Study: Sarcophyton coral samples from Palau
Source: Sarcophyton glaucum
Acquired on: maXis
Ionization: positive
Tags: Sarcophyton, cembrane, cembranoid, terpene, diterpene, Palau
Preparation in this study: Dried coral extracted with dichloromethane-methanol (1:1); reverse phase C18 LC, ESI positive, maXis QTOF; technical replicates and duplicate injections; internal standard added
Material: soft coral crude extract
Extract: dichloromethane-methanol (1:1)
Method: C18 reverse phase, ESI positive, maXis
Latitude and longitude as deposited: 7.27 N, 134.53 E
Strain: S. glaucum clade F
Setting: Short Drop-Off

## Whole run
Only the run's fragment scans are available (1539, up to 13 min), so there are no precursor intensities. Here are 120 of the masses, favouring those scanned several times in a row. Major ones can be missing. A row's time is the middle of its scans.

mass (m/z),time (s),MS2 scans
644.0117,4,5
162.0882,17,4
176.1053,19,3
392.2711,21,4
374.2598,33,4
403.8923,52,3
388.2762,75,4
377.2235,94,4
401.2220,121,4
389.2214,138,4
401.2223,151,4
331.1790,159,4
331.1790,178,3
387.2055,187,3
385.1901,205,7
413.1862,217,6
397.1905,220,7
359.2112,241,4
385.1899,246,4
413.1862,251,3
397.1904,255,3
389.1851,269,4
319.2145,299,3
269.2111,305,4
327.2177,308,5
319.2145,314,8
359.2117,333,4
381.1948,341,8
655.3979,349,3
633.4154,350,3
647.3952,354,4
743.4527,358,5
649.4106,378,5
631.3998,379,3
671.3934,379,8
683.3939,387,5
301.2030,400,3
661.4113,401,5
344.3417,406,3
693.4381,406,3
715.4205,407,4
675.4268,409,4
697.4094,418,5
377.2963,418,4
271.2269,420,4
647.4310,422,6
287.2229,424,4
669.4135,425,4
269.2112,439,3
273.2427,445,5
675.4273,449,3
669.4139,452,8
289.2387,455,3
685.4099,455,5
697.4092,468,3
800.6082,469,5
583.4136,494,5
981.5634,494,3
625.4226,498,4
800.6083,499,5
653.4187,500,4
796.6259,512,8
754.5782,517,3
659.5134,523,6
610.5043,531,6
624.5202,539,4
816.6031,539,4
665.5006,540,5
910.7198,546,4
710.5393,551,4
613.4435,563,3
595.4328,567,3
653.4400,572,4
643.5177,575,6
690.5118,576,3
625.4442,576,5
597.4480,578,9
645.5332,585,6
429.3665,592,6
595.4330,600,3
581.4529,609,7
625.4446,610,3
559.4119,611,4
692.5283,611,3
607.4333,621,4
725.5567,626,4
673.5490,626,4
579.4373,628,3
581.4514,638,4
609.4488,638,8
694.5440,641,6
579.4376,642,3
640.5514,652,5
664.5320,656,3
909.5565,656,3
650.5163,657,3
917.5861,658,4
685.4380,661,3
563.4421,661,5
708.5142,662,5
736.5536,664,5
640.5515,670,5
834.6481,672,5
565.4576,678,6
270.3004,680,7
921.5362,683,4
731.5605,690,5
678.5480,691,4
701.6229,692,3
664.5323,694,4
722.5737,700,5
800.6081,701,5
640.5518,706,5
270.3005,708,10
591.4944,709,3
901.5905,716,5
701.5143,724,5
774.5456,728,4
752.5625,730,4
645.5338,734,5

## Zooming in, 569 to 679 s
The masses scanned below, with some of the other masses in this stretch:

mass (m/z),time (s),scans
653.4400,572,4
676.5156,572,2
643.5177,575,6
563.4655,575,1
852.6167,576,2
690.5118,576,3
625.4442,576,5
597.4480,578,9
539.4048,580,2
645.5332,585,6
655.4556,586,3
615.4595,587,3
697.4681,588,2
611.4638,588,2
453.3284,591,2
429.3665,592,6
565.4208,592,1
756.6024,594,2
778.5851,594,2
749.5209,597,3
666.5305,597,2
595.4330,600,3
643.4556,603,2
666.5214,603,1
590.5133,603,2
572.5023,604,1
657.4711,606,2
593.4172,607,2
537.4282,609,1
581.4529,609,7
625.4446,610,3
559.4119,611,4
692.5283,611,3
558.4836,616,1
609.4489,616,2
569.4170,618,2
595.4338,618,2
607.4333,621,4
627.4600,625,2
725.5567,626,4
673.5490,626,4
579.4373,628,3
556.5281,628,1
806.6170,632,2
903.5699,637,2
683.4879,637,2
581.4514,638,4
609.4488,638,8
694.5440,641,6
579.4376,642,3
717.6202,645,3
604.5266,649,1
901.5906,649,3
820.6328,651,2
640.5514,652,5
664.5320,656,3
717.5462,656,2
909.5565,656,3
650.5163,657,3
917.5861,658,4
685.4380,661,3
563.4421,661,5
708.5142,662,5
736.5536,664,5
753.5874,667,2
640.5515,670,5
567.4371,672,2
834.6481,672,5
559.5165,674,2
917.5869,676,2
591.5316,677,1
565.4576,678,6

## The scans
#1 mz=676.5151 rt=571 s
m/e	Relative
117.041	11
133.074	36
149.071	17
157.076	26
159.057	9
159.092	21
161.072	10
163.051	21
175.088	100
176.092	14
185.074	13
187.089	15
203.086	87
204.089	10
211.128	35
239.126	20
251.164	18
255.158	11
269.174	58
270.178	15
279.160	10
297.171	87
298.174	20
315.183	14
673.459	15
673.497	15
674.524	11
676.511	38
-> Small ions: 157.076 C10H9N2+. No confident formula. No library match.

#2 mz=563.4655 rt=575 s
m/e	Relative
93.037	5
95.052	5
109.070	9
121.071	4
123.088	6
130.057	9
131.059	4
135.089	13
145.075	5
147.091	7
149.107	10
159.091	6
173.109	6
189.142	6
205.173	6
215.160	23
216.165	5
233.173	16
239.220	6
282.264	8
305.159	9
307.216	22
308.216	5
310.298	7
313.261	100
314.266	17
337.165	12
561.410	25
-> Small ions: 149.107 C9H13N2+. Tentative formulas, best first: C30H63N2O7+ 0.34. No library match.

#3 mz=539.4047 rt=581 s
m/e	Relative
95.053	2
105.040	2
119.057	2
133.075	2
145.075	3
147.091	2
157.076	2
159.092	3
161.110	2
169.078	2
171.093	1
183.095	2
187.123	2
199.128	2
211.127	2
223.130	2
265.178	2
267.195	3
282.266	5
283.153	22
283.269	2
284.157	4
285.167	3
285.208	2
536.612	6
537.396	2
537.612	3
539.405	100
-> Small ions: 157.076 C10H9N2+. No confident formula. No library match.

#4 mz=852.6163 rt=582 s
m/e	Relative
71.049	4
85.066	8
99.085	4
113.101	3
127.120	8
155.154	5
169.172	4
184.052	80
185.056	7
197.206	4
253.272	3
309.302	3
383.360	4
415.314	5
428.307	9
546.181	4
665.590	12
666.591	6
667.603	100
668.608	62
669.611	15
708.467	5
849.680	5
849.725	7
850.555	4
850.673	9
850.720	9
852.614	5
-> Tentative composition C48H87NO9P+. Estimated probability 0.52.
Assigned peaks:
  667.603: C45H79O3+
  852.614: C48H87NO9P+ (precursor)

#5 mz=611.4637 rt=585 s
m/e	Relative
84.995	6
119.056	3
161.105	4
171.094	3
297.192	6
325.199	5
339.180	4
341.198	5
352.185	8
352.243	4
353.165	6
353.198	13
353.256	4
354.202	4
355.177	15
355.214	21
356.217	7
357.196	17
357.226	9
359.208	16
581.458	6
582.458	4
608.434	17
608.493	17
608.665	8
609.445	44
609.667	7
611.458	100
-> No confident formula. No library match.

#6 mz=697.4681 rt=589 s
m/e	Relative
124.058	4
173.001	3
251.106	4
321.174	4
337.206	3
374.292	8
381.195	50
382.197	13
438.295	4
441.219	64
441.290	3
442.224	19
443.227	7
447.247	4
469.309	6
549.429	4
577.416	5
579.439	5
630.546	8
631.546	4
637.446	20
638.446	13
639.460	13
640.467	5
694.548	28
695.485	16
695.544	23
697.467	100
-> Tentative composition C40H66NaO8+. This scan alone may not settle the call. Much of the strong signal is not assigned to this ion.

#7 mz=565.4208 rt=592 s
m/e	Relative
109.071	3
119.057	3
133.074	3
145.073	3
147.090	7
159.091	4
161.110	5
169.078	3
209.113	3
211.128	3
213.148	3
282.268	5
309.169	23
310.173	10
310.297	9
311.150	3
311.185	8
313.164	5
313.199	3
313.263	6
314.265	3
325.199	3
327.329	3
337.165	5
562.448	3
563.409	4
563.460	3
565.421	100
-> No confident formula. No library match.

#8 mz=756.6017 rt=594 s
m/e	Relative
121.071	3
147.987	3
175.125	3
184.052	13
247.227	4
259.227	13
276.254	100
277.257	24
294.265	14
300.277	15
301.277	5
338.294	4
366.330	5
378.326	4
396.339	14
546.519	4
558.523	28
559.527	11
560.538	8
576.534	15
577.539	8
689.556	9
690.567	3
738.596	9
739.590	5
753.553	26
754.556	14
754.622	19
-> Tentative composition C43H82NO9+. This scan alone may not settle the call. Estimated probability 0.73.
Assigned peaks:
  184.052: C12H8O2+•
  247.227: C14H31O3+
  259.227: C15H31O3+
  276.254: C15H34NO3+
  396.339: C28H44O+•
  558.523: C37H68NO2+
  560.538: C37H70NO2+
  576.534: C37H70NO3+
  689.556: C39H77O9+ loss of C4H5N

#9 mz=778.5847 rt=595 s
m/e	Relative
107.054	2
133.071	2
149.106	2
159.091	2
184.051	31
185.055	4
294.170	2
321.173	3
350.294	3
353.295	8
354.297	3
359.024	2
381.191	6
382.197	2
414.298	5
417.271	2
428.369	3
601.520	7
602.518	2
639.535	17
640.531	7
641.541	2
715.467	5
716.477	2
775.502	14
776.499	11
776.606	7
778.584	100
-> Tentative composition C43H81NNaO9+. This ion alone may not settle the call. Estimated probability 0.65.
Assigned peaks:
  184.051: C12H8O2+•
  294.170: C16H24NO4+
  381.191: C20H29O7+
  414.298: C24H41NNaO3+
  601.520: C39H69O4+
  639.535: C42H71O4+
  640.531: C41H70NO4+
  778.584: C43H81NNaO9+ (precursor)

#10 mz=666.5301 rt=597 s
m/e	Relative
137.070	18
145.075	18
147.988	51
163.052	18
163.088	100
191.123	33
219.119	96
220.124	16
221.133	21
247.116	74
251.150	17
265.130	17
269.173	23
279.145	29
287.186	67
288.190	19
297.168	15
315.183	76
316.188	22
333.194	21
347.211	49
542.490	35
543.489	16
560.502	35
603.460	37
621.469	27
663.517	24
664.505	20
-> Tentative composition C39H72NO7+. This ion alone may not settle the call.

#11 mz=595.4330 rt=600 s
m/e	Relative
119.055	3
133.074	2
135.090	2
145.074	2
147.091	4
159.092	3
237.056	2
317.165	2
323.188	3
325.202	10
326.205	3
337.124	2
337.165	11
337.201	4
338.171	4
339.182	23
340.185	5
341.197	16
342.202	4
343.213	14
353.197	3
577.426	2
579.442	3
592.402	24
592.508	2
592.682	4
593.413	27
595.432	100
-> No confident formula. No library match.

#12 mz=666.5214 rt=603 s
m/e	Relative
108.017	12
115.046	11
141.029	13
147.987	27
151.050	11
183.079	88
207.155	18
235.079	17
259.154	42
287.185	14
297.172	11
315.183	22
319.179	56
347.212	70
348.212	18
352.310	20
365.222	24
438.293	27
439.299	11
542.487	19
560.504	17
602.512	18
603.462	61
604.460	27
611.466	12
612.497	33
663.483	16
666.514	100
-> Small ions: 141.029 C5H5N2O3+. No confident formula. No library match.

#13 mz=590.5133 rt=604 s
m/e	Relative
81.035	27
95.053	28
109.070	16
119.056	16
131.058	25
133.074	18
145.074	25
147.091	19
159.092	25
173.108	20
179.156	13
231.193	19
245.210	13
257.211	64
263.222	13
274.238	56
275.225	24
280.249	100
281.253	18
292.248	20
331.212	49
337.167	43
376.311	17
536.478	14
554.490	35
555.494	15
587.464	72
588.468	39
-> Neutral losses: 2 H2O to 554.490. No confident formula. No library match.

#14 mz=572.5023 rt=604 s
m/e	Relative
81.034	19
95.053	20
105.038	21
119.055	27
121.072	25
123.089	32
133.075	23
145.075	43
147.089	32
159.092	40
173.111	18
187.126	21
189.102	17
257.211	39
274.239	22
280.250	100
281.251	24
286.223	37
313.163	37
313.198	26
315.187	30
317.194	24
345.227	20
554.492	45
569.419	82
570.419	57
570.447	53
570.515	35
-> Neutral losses: H2O to 554.492. Small ions: 81.034 C5H5O+. No confident formula. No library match.

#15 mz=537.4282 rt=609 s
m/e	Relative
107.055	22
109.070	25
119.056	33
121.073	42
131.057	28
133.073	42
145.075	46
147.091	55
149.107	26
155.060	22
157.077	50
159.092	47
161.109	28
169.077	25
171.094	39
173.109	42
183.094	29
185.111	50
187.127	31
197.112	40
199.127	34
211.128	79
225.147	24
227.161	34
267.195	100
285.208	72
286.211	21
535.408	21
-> Small ions: 157.077 C10H9N2+, 149.107 C9H13N2+. No confident formula. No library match.

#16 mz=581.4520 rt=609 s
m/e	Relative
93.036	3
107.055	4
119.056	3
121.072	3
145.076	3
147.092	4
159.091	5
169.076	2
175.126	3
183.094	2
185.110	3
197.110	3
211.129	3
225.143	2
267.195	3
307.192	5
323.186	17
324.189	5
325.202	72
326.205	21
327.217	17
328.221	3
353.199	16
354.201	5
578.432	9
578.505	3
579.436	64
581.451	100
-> No confident formula. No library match.

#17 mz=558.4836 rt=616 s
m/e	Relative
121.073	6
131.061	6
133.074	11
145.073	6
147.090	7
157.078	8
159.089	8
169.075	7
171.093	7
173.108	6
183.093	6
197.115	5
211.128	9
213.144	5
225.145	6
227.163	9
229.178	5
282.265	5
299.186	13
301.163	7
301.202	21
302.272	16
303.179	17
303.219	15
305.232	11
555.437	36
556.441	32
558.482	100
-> Small ions: 131.061 C8H7N2+. No confident formula. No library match.

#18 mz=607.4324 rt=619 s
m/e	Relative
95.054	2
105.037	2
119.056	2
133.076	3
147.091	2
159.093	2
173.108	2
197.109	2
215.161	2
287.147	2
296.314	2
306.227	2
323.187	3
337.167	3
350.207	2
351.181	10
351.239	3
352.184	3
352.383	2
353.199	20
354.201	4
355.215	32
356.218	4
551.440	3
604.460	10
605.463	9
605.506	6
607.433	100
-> Small ions: 173.108 C11H13N2+. No confident formula. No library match.

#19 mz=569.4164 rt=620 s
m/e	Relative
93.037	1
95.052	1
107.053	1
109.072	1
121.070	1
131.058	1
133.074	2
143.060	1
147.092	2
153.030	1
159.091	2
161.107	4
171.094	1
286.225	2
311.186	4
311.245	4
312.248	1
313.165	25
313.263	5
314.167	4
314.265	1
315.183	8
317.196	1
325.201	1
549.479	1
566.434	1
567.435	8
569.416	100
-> Small ions: 161.107 C10H13N2+, 143.060 C9H7N2+. No confident formula. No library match.

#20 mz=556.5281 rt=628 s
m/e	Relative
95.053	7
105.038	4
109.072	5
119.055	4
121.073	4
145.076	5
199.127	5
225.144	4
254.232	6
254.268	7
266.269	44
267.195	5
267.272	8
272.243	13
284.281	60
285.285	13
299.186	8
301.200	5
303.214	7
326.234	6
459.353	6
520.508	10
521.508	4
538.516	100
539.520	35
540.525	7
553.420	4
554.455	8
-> Neutral losses: H2O to 538.516. Small ions: 145.076 C9H9N2+. No confident formula. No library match.

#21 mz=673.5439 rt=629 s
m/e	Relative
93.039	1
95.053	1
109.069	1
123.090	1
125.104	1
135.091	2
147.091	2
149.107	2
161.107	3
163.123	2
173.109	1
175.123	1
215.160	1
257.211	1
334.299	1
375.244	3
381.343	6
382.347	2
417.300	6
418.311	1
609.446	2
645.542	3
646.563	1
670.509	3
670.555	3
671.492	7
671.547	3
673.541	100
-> Tentative composition C42H73O6+. This scan alone may not settle the call.

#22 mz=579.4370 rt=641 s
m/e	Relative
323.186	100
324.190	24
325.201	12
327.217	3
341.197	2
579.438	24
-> Tentative formulas, best first: C33H59N2O6+ 0.25. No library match.

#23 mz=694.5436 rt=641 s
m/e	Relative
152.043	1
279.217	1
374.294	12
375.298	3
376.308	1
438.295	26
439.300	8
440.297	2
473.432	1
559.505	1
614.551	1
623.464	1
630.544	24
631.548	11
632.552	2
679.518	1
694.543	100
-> Likely inorganic or metal-containing ion. This scan alone may not settle the call. Estimated probability 0.78.

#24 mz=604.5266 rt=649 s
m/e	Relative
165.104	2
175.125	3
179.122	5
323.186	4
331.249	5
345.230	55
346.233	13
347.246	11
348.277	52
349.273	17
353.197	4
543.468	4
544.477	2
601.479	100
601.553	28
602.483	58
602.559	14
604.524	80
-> Tentative composition C36H71NNaO4+. This ion alone may not settle the call. Much of the strong signal is not assigned to this ion.

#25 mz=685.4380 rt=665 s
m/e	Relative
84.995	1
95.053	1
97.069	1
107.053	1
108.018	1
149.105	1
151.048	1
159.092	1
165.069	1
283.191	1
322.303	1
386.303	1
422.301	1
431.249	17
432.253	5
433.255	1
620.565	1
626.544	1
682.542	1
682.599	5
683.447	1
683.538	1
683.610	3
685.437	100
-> [M+Na]+ of C42H63O4P; a weak lead is Tris(2,4-di-tert-butylphenyl)phosphate, CC(C)(C)c1ccc(OP(=O)(Oc2ccc(C(C)(C)C)cc2C(C)(C)C)Oc2ccc(C(C)(C)C)cc2C(C)(C)C)c(C(C)(C)C)c1 or something close to it. This ion alone may not settle the call. Estimated probability 0.67.

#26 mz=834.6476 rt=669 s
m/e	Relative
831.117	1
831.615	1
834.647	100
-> Tentative composition C47H89NNaO9+. This ion alone may not settle the call.

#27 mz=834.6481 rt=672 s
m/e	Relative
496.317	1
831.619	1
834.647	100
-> Tentative composition C47H89NNaO9+. This ion alone may not settle the call.

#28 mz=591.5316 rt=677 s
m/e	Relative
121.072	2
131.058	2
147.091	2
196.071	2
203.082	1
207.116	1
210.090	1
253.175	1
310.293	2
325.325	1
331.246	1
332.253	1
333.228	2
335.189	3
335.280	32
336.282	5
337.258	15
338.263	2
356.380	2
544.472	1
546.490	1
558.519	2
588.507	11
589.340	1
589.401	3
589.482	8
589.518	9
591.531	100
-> Tentative formulas, best first: C33H71N2O6+ 0.11. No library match.

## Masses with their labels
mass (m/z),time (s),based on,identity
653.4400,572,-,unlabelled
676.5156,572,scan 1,unlabelled
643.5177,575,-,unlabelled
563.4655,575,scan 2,unlabelled
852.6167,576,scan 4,tentatively C48H87NO9P+
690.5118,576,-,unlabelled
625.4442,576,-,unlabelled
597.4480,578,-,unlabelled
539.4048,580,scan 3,unlabelled
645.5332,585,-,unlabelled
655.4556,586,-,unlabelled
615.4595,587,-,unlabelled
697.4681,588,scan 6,tentatively C40H66NaO8+ (the spectrum may be mixed)
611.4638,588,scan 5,unlabelled
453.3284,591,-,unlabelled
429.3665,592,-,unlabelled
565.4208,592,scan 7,unlabelled
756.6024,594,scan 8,tentatively C43H82NO9+
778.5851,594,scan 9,tentatively C43H81NNaO9+
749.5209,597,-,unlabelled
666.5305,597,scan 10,tentatively C39H72NO7+
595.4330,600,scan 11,unlabelled
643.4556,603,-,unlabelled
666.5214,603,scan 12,unlabelled
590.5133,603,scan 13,unlabelled
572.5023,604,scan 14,unlabelled
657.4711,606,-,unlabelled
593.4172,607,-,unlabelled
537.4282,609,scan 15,unlabelled
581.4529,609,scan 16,unlabelled
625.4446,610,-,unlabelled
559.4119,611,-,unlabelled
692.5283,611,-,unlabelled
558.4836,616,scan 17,unlabelled
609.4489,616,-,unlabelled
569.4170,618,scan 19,unlabelled
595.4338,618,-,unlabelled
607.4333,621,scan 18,unlabelled
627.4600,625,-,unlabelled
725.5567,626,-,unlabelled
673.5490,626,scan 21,tentatively C42H73O6+
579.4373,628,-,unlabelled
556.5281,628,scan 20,unlabelled
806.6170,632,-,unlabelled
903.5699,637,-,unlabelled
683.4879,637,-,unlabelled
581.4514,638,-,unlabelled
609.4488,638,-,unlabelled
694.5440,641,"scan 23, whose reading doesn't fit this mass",unlabelled
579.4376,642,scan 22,unlabelled
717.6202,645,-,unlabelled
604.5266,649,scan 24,tentatively C36H71NNaO4+ (the spectrum may be mixed)
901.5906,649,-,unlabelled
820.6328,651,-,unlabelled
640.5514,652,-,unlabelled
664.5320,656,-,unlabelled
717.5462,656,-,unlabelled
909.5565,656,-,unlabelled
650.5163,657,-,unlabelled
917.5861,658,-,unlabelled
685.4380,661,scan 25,"tentatively Tris(2,4-di-tert-butylphenyl)phosphate or an isomer, C42H63O4P [M+Na]+, usually a lab contaminant"
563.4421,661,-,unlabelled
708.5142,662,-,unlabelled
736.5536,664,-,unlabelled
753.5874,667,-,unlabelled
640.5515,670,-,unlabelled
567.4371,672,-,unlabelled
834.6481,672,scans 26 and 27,tentatively C47H89NNaO9+
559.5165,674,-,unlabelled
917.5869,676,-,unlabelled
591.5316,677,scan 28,unlabelled
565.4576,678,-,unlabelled